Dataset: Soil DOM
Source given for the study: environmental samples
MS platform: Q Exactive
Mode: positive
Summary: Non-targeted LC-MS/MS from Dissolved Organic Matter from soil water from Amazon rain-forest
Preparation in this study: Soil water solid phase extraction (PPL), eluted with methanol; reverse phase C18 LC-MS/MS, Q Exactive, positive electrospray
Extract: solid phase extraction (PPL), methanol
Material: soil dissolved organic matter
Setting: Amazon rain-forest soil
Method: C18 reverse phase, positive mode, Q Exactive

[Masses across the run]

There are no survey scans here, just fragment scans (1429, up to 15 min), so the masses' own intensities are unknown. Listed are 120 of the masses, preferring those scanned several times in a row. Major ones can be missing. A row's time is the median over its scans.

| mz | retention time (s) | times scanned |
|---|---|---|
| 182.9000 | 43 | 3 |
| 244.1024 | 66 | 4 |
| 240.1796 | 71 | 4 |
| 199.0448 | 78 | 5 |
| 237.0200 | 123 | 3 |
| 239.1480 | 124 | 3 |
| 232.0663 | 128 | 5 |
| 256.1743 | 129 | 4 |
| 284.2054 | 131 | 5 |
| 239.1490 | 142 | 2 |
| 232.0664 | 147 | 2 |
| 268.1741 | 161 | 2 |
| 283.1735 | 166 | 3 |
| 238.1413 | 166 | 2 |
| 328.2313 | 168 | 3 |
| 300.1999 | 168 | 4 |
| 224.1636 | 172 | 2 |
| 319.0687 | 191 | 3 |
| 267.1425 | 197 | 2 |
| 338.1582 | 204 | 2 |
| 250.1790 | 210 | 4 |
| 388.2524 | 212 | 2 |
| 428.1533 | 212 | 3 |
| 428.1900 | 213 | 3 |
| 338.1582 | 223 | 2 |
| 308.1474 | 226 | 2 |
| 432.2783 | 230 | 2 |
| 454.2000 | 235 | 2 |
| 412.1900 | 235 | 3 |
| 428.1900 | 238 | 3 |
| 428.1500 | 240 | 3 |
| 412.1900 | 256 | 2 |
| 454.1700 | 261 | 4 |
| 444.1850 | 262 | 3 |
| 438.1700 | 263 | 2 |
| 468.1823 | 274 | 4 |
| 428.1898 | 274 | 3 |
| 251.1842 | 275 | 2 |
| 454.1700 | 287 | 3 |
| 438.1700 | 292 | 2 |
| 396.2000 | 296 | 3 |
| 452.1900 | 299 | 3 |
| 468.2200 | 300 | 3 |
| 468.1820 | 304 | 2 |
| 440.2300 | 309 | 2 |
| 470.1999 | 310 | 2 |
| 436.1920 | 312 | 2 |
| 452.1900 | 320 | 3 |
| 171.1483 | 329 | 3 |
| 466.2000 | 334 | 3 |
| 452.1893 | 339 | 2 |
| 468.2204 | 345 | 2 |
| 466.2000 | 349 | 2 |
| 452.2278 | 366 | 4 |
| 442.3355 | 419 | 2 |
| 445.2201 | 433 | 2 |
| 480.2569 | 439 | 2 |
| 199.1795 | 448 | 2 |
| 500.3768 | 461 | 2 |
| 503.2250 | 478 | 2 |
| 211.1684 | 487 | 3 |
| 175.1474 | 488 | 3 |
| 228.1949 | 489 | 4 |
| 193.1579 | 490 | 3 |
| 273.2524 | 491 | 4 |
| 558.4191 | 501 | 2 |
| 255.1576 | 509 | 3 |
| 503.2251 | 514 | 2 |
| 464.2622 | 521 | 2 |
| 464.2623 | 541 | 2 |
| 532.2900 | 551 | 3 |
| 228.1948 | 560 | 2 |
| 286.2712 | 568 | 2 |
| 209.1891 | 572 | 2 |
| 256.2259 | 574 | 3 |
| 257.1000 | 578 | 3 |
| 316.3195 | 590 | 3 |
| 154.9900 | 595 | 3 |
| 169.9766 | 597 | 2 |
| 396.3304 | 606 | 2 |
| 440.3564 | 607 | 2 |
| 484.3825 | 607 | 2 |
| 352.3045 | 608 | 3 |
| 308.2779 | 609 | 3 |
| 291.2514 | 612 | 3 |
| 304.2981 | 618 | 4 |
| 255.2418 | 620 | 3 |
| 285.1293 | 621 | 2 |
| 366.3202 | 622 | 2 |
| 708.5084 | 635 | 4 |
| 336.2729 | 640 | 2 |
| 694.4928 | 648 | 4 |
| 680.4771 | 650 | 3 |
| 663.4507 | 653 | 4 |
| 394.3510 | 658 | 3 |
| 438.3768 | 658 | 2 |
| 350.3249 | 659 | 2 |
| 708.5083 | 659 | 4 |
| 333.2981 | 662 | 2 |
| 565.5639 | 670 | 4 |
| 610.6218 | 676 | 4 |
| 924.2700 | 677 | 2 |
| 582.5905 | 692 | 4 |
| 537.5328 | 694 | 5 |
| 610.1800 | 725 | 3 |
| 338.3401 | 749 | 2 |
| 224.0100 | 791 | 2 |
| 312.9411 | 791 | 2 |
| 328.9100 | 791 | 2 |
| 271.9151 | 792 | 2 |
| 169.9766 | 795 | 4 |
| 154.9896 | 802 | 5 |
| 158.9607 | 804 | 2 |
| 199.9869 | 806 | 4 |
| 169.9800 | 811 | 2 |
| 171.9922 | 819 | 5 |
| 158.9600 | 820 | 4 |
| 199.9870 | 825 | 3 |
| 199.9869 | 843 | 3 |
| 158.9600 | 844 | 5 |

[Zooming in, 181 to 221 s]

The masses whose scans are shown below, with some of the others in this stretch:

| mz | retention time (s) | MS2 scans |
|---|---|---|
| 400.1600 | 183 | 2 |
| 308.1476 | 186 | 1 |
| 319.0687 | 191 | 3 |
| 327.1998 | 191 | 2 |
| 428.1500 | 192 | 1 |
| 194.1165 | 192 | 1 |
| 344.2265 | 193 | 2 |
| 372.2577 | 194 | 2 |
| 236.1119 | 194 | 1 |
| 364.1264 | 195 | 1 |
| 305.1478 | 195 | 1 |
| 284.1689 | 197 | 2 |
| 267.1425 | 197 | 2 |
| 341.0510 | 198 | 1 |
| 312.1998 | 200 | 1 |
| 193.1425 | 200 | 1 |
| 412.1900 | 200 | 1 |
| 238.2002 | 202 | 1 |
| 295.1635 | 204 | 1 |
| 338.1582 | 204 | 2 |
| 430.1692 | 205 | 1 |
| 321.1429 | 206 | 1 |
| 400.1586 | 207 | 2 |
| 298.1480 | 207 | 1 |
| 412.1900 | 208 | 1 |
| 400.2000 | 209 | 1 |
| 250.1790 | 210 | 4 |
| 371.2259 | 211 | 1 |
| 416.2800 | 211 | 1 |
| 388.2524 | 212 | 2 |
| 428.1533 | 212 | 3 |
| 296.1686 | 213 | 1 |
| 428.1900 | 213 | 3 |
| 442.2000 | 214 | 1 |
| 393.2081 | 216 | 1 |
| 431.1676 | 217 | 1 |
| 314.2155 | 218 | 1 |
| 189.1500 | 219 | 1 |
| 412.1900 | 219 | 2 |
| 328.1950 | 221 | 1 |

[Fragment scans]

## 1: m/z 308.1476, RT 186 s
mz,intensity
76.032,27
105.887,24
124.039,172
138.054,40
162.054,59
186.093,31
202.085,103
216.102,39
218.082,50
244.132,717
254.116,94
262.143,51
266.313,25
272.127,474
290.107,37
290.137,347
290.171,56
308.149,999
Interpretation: Likely formula C16H21NO5 ([M+H]+, ion C16H22NO5+). Estimated probability 0.89.
Peak formulas, by exact mass: 308.149: precursor; 290.137: C16H20NO4+ (loss of H2O); 272.127: C16H18NO3+ (loss of 2 H2O); 262.143: C15H20NO3+ (loss of CH2O2); 254.116: C16H16NO2+ (loss of 3 H2O); 244.132: C15H18NO2+ (loss of CH2O2 + H2O); 216.102: C13H14NO2+ (loss of C3H8O3); 202.085: C12H12NO2+; 162.054: C9H8NO2+; 138.054: C7H8NO2+; 124.039: C6H6NO2+

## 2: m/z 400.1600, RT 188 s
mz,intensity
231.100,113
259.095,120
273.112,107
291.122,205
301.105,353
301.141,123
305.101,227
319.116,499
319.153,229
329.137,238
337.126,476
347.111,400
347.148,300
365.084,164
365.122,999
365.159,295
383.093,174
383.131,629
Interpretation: Likely formula C18H22O9 ([M+NH4]+, ion C18H26NO9+). Estimated probability 0.95.
Peak formulas, by exact mass: 383.131: C18H23O9+ (loss of NH3); 365.122: C18H21O8+ (loss of H2O + NH3); 347.111: C18H19O7+ (loss of 2 H2O + NH3); 337.126: C17H21O7+ (loss of CH5NO2); 319.116: C17H19O6+; 305.101: C16H17O6+; 301.105: C17H17O5+; 291.122: C16H19O5+; 259.095: C15H15O4+; 231.100: C14H15O3+

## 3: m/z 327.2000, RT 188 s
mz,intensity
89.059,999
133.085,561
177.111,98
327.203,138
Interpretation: heptaethylene glycol, OCCOCCOCCOCCOCCOCCOCCO; C14H30O8, [M+H]+. No standard was run. Estimated probability 0.98. Likely class: Organooxygen compounds.
Peak formulas, by exact mass: 327.203: precursor; 177.111: C8H17O4+; 133.085: C6H13O3+; 89.059: C4H9O2+
Chance of each structure for C14H30O8 [M+H]+: 0.98 heptaethylene glycol, OCCOCCOCCOCCOCCOCCOCCO; 0.02 other

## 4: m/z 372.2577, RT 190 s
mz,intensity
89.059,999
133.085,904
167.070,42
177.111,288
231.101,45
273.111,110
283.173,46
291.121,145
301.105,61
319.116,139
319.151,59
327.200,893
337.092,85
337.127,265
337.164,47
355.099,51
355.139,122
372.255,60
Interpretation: Likely formula C16H34O8 ([M+NH4]+, ion C16H38NO8+). Estimated probability 0.93. Likely class: Organooxygen compounds.
Peak formulas, by exact mass: 372.255: precursor; 327.200: C14H31O8+ (loss of C2H7N); 177.111: C8H17O4+; 167.070: C9H11O3+; 133.085: C6H13O3+; 89.059: C4H9O2+
Chance of each structure for C16H34O8 [M+NH4]+: 0.20 CCOCCOCCOCCOCCOCCOCCOCCO; 0.80 other

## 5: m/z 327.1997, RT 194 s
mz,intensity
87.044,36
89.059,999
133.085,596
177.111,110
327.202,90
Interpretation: Ion formula C14H31O8+; adduct and structure open. Estimated probability 1.00. Likely class: Organooxygen compounds.
Peak formulas, by exact mass: 327.202: precursor; 177.111: C8H17O4+; 133.085: C6H13O3+; 89.059: C4H9O2+

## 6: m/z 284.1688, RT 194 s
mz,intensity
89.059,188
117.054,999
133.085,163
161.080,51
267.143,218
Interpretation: [M+NH4]+ of C11H22O7; best candidate, uncertain: COC(=O)COCCOCCOCCOCCO. Estimated probability 0.69. Likely class: Carboxylic acids and derivatives.
Peak formulas, by exact mass: 267.143: C11H23O7+ (loss of NH3); 133.085: C6H13O3+; 117.054: C5H9O3+; 89.059: C4H9O2+
Chance of each structure for C11H22O7 [M+NH4]+: 0.69 COC(=O)COCCOCCOCCOCCO; 0.31 other

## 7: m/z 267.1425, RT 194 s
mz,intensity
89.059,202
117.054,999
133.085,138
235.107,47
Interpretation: Appears at about the same time as scan 6, and the two masses fit one molecule, C11H22O7, as [M+NH4]+ there and [M+H]+ here. So this ion is probably C11H23O7+.
Peak formulas, by exact mass: 133.085: C6H13O3+; 117.054: C5H9O3+; 89.059: C4H9O2+
Chance of each structure for C11H22O7 [M+H]+: 0.37 COC(=O)COCCOCCOCCOCCO; 0.63 other

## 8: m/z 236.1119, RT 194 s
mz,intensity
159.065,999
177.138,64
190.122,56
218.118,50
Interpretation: Likely triacetin, CC(=O)OCC(COC(C)=O)OC(C)=O (C9H14O6, [M+NH4]+). Estimated probability 0.81.
Peak formulas, by exact mass: 159.065: C7H11O4+ (loss of C2H7NO2)
Chance of each structure for C9H14O6 [M+NH4]+: 0.81 triacetin, CC(=O)OCC(COC(C)=O)OC(C)=O; 0.04 1,1-diacetyloxypropan-2-yl acetate, CC(=O)OC(C)C(OC(C)=O)OC(C)=O; 0.15 other

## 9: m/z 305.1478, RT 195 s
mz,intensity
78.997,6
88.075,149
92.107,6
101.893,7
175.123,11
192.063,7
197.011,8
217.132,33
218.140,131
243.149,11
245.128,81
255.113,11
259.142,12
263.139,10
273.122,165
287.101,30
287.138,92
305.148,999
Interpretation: Ion formula probably C16H21N2O4+. Estimated probability 0.71.
Peak formulas, by exact mass: 305.148: precursor; 287.138: C16H19N2O3+ (loss of H2O); 273.122: C15H17N2O3+ (loss of CH4O); 259.142: C15H19N2O2+ (loss of CH2O2); 255.113: C15H15N2O2+; 245.128: C14H17N2O2+ (loss of C2H4O2); 218.140: C13H18N2O+•; 217.132: C13H17N2O+ (loss of C3H4O3); 175.123: C11H15N2+; 88.075: C4H10NO+
Chance of each structure for C16H20N2O4 [M+H]+: 0.36 Tomaymycin, CC=C1CC2C(OC)Nc3cc(O)c(OC)cc3C(=O)N2C1; 0.64 other

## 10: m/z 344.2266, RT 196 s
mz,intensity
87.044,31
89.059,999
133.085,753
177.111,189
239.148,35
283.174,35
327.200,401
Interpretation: Comes out with scan 3, and together they fit one molecule, C14H30O8, as [M+H]+ there and [M+NH4]+ here. heptaethylene glycol, OCCOCCOCCOCCOCCOCCOCCO; C14H30O8, [M+NH4]+. No standard was run. Estimated probability 0.96. Likely class: Organooxygen compounds.
Peak formulas, by exact mass: 327.200: C14H31O8+ (loss of NH3); 177.111: C8H17O4+; 133.085: C6H13O3+; 89.059: C4H9O2+
Chance of each structure for C14H30O8 [M+NH4]+: 0.96 heptaethylene glycol, OCCOCCOCCOCCOCCOCCOCCO; 0.04 other

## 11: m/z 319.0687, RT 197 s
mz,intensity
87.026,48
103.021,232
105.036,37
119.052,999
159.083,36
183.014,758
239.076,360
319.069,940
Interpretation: Formula candidates: C10H15N4O6S+ 0.18. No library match.

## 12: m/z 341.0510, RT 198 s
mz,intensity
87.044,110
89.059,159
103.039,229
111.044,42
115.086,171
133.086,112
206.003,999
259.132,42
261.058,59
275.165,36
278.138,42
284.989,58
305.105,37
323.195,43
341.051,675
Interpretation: By mass alone: 133.086 C6H13O3+, 115.086 C5H11N2O+, 103.039 C4H7O3+, 89.059 C4H9O2+, 87.044 C4H7O2+. Often a marker: 89.059 (polyethylene glycol unit); isomers are possible. No confident formula. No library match.

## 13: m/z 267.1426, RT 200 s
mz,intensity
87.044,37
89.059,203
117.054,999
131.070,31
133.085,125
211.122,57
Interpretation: Comes out with scan 6, and together they fit one molecule, C11H22O7, as [M+NH4]+ there and [M+H]+ here. The ion is then C11H23O7+.
Peak formulas, by exact mass: 133.085: C6H13O3+; 117.054: C5H9O3+; 89.059: C4H9O2+

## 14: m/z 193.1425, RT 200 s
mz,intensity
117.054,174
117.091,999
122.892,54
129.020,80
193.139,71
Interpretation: Likely formula C9H20O4 ([M+H]+, ion C9H21O4+). Estimated probability 0.97. Likely class: Organooxygen compounds.
Peak formulas, by exact mass: 117.091: C6H13O2+ (loss of C3H8O2)

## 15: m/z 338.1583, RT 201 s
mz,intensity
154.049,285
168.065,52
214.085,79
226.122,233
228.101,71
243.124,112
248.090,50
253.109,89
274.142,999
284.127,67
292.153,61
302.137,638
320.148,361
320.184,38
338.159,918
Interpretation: Likely formula C17H23NO6 ([M+H]+, ion C17H24NO6+). Estimated probability 0.98.
Peak formulas, by exact mass: 338.159: precursor; 320.148: C17H22NO5+ (loss of H2O); 302.137: C17H20NO4+ (loss of 2 H2O); 292.153: C16H22NO4+ (loss of CH2O2); 284.127: C17H18NO3+ (loss of 3 H2O); 274.142: C16H20NO3+ (loss of CH2O2 + H2O); 248.090: C13H14NO4+ (loss of C4H10O2); 243.124: C15H17NO2+•; 228.101: C14H14NO2+; 226.122: C15H16NO+; 168.065: C8H10NO3+; 154.049: C7H8NO3+

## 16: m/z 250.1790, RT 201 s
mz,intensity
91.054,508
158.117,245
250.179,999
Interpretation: Likely formula C15H24NO2 ([M]+, ion C15H24NO2+). Estimated probability 0.91.
Peak formulas, by exact mass: 250.179: precursor; 158.117: C8H16NO2+ (loss of C7H8); 91.054: C7H7+
Chance of each structure: 0.21 C[N+](C)(CCCCCC(=O)O)Cc1ccccc1 as [M]+ (in silico); 0.03 8-(benzylamino)octanoic acid, O=C(O)CCCCCCCNCc1ccccc1 as [M+H]+; 0.76 other

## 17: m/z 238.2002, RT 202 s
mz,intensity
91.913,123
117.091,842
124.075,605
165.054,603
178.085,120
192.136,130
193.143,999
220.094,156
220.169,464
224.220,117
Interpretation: Ion formula probably C11H28NO4+. This scan alone may not settle the call.

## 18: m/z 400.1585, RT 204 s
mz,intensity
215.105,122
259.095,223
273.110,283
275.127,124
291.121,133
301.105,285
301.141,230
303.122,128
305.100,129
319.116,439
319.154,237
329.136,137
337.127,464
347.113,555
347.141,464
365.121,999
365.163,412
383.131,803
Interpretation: Likely formula C18H22O9 ([M+NH4]+, ion C18H26NO9+). Estimated probability 0.96.
Peak formulas, by exact mass: 383.131: C18H23O9+ (loss of NH3); 365.121: C18H21O8+ (loss of H2O + NH3); 337.127: C17H21O7+ (loss of CH5NO2); 319.116: C17H19O6+; 305.100: C16H17O6+; 303.122: C17H19O5+; 301.105: C17H17O5+; 291.121: C16H19O5+; 275.127: C16H19O4+; 273.110: C16H17O4+; 259.095: C15H15O4+; 215.105: C14H15O2+

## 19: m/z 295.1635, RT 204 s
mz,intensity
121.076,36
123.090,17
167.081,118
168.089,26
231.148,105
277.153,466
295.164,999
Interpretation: Likely formula C15H22N2O4 ([M+H]+, ion C15H23N2O4+). Estimated probability 0.71.
Peak formulas, by exact mass: 295.164: precursor; 277.153: C15H21N2O3+ (loss of H2O); 231.148: C14H19N2O+ (loss of CH2O2 + H2O); 167.081: C8H11N2O2+; 121.076: C7H9N2+

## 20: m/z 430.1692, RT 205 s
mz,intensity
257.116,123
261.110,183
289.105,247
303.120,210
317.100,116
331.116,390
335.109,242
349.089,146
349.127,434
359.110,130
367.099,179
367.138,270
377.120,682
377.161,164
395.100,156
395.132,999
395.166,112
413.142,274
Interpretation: Likely formula C19H24O10 ([M+NH4]+, ion C19H28NO10+). Estimated probability 0.96.
Peak formulas, by exact mass: 413.142: C19H25O10+ (loss of NH3); 395.132: C19H23O9+ (loss of H2O + NH3); 367.138: C18H23O8+ (loss of CH5NO2); 359.110: C19H19O7+; 349.127: C18H21O7+; 331.116: C18H19O6+; 317.100: C17H17O6+; 303.120: C17H19O5+; 289.105: C16H17O5+; 261.110: C15H17O4+; 257.116: C16H17O3+

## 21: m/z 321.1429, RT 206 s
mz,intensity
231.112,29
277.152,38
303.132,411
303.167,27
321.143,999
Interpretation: Ion formula probably C16H21N2O5+. Estimated probability 0.66.
Peak formulas, by exact mass: 321.143: precursor; 303.132: C16H19N2O4+ (loss of H2O); 277.152: C15H21N2O3+ (loss of CO2); 231.112: C13H15N2O2+ (loss of C3H6O3)
Chance of each structure for C16H20N2O5 [M+H]+: 0.32 Cc1ncc(CO)c(Cc2nc(C)c(O)c(CO)c2CO)c1O; 0.04 Cc1ncc(CO)c(CO)c1Oc1c(C)ncc(CO)c1CO; 0.64 other

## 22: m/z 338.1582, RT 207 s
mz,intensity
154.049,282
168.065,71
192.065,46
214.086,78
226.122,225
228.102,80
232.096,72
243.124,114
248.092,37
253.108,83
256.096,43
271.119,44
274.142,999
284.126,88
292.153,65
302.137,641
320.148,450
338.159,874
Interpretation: Likely formula C17H23NO6 ([M+H]+, ion C17H24NO6+). Estimated probability 0.98.
Peak formulas, by exact mass: 338.159: precursor; 320.148: C17H22NO5+ (loss of H2O); 302.137: C17H20NO4+ (loss of 2 H2O); 292.153: C16H22NO4+ (loss of CH2O2); 284.126: C17H18NO3+ (loss of 3 H2O); 274.142: C16H20NO3+ (loss of CH2O2 + H2O); 256.096: C15H14NO3+; 243.124: C15H17NO2+•; 232.096: C13H14NO3+; 228.102: C14H14NO2+; 226.122: C15H16NO+; 192.065: C10H10NO3+; 168.065: C8H10NO3+; 154.049: C7H8NO3+

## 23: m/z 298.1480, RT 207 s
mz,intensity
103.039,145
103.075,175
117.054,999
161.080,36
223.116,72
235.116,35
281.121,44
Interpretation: Ion formula C11H24NO8+; adduct and structure open. Estimated probability 1.00. Likely class: Carboxylic acids and derivatives.
Peak formulas, by exact mass: 281.121: C11H21O8+ (loss of NH3); 223.116: C9H19O6+ (loss of C2H5NO2); 117.054: C5H9O3+; 103.075: C5H11O2+; 103.039: C4H7O3+

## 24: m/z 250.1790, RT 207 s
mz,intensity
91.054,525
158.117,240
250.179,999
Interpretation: Likely formula C15H24NO2 ([M]+, ion C15H24NO2+). Estimated probability 0.91.
Peak formulas, by exact mass: 250.179: precursor; 158.117: C8H16NO2+ (loss of C7H8); 91.054: C7H7+
Chance of each structure: 0.21 C[N+](C)(CCCCCC(=O)O)Cc1ccccc1 as [M]+ (in silico); 0.03 8-(benzylamino)octanoic acid, O=C(O)CCCCCCCNCc1ccccc1 as [M+H]+; 0.76 other

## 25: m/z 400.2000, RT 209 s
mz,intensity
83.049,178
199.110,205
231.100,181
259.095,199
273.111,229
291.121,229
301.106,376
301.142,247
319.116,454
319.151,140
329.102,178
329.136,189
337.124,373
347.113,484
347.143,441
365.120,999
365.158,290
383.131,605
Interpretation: By mass alone: 83.049 C5H7O+. No confident formula. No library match.

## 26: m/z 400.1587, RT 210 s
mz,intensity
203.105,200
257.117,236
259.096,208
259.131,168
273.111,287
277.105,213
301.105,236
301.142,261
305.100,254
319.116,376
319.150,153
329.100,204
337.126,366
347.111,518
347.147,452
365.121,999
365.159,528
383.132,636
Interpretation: Likely formula C18H22O9 ([M+NH4]+, ion C18H26NO9+). Estimated probability 0.97.
Peak formulas, by exact mass: 383.132: C18H23O9+ (loss of NH3); 365.121: C18H21O8+ (loss of H2O + NH3); 347.111: C18H19O7+ (loss of 2 H2O + NH3); 337.126: C17H21O7+ (loss of CH5NO2); 329.100: C18H17O6+; 319.116: C17H19O6+; 305.100: C16H17O6+; 301.105: C17H17O5+; 277.105: C15H17O5+; 273.111: C16H17O4+; 259.131: C16H19O3+; 259.096: C15H15O4+; 257.117: C16H17O3+; 203.105: C13H15O2+

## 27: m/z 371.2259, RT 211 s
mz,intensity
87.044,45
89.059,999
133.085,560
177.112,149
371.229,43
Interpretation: Octaethylene glycol, OCCOCCOCCOCCOCCOCCOCCOCCO; C16H34O9, [M+H]+. No standard was run. Estimated probability 0.92. Likely class: Organooxygen compounds.
Peak formulas, by exact mass: 371.229: precursor; 177.112: C8H17O4+; 133.085: C6H13O3+; 89.059: C4H9O2+; 87.044: C4H7O2+
Chance of each structure for C16H34O9 [M+H]+: 0.92 Octaethylene glycol, OCCOCCOCCOCCOCCOCCOCCOCCO; 0.08 other

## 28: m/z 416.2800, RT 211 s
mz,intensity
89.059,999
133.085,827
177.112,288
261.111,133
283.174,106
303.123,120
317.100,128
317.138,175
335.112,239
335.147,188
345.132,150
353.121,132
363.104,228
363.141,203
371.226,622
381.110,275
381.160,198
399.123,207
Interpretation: By mass alone: 133.085 C6H13O3+, 89.059 C4H9O2+. Often a marker: 133.085 (polyethylene glycol unit), 89.059 (polyethylene glycol unit); isomers are possible. No confident formula. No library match.

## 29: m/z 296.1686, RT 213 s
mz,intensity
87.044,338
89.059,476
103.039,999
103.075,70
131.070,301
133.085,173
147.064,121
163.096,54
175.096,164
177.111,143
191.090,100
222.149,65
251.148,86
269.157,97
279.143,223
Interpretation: [M+NH4]+ of C12H22O7; best candidate, uncertain: 1,4,7,10,13,16-hexaoxacyclooctadecan-2-one, O=C1COCCOCCOCCOCCOCCO1. Estimated probability 0.66.
Peak formulas, by exact mass: 279.143: C12H23O7+ (loss of NH3); 269.157: C11H25O7+ (loss of HCN); 251.148: C11H23O6+ (loss of CH3NO); 191.090: C8H15O5+; 177.111: C8H17O4+; 175.096: C8H15O4+; 163.096: C7H15O4+; 147.064: C6H11O4+; 133.085: C6H13O3+; 131.070: C6H11O3+; 103.075: C5H11O2+; 103.039: C4H7O3+; 89.059: C4H9O2+; 87.044: C4H7O2+
Chance of each structure for C12H22O7 [M+NH4]+: 0.66 1,4,7,10,13,16-hexaoxacyclooctadecan-2-one, O=C1COCCOCCOCCOCCOCCO1; 0.34 other

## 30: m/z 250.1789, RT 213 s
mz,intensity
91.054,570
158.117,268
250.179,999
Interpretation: Ion formula C15H24NO2+; adduct and structure open. Estimated probability 0.99.
Peak formulas, by exact mass: 250.179: precursor; 158.117: C8H16NO2+ (loss of C7H8); 91.054: C7H7+

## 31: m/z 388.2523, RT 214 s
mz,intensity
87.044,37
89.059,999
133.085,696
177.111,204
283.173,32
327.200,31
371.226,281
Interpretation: Elutes with scan 27, and together they fit one molecule, C16H34O9, as [M+H]+ there and [M+NH4]+ here. Octaethylene glycol, OCCOCCOCCOCCOCCOCCOCCOCCO; C16H34O9, [M+NH4]+. No standard was run. Estimated probability 0.91. Likely class: Organooxygen compounds.
Peak formulas, by exact mass: 371.226: C16H35O9+ (loss of NH3); 177.111: C8H17O4+; 133.085: C6H13O3+; 89.059: C4H9O2+
Chance of each structure for C16H34O9 [M+NH4]+: 0.91 Octaethylene glycol, OCCOCCOCCOCCOCCOCCOCCOCCO; 0.09 other

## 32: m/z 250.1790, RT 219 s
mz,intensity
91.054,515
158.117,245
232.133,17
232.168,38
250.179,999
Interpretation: Ion formula C15H24NO2+; adduct and structure open. Estimated probability 0.99.
Peak formulas, by exact mass: 250.179: precursor; 232.168: C15H22NO+ (loss of H2O); 158.117: C8H16NO2+ (loss of C7H8); 91.054: C7H7+

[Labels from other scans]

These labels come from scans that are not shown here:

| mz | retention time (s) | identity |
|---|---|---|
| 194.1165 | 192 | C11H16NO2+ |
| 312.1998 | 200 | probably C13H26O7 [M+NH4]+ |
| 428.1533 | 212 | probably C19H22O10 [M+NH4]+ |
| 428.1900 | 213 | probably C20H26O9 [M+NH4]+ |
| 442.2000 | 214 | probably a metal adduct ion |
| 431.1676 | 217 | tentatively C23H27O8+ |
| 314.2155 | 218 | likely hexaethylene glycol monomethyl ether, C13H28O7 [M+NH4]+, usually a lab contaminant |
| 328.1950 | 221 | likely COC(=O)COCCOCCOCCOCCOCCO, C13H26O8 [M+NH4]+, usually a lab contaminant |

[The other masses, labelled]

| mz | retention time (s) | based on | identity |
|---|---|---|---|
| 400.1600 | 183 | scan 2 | probably C18H22O9 [M+NH4]+ |
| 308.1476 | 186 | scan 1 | probably C16H21NO5 [M+H]+ |
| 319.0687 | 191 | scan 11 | unknown |
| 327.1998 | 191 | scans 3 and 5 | heptaethylene glycol, C14H30O8 [M+H]+, usually a lab contaminant |
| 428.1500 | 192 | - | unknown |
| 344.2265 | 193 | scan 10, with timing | probably [M+NH4]+ of the molecule that gives 327.1998 (heptaethylene glycol), usually a lab contaminant |
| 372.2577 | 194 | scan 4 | probably C16H34O8 [M+NH4]+ |
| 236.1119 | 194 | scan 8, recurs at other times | likely triacetin, C9H14O6 [M+NH4]+ (perhaps background, or a peak's tail) |
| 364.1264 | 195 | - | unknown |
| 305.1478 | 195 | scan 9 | tentatively C16H21N2O4+ |
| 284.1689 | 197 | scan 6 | tentatively COC(=O)COCCOCCOCCOCCO, C11H22O7 [M+NH4]+, usually a lab contaminant |
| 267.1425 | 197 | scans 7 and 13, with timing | probably [M+H]+ of the molecule that gives 284.1689 (tentatively COC(=O)COCCOCCOCCOCCO), usually a lab contaminant |
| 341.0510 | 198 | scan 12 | unknown |
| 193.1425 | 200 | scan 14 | probably C9H20O4 [M+H]+ |
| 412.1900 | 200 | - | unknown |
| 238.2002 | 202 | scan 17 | tentatively C11H28NO4+ |
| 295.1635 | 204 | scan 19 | probably C15H22N2O4 [M+H]+ |
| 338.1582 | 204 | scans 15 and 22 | probably C17H23NO6 [M+H]+ |
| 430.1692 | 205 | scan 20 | probably C19H24O10 [M+NH4]+ |
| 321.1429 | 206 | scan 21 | tentatively C16H21N2O5+ |
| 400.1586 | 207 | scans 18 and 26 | probably C18H22O9 [M+NH4]+ |
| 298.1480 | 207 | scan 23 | C11H24NO8+ |
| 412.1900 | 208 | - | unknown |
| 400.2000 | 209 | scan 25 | unknown |
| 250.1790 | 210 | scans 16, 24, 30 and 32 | probably C15H24NO2 [M]+ |
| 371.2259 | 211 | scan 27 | Octaethylene glycol, C16H34O9 [M+H]+, usually a lab contaminant |
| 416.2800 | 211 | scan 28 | unknown |
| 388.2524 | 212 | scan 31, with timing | probably [M+NH4]+ of the molecule that gives 371.2259 (Octaethylene glycol), usually a lab contaminant |
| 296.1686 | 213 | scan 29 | tentatively 1,4,7,10,13,16-hexaoxacyclooctadecan-2-one, C12H22O7 [M+NH4]+, usually a lab contaminant |
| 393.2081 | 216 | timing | probably [M+Na]+ of the molecule that gives 371.2259 (Octaethylene glycol), usually a lab contaminant |
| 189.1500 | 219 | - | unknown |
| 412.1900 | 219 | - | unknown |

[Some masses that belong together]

- At 191 s, 2 masses probably come from one molecule, heptaethylene glycol (C14H30O8), usually a lab contaminant: 327.1998 [M+H]+ and 344.2265 [M+NH4]+.
- At 197 s, 2 masses probably come from one molecule, tentatively COC(=O)COCCOCCOCCOCCO (C11H22O7), usually a lab contaminant: 284.1689 [M+NH4]+ and 267.1425 [M+H]+.
- At 211 s, 3 masses probably come from one molecule, Octaethylene glycol (C16H34O9), usually a lab contaminant: 371.2259 [M+H]+, 393.2081 [M+Na]+ and 388.2524 [M+NH4]+.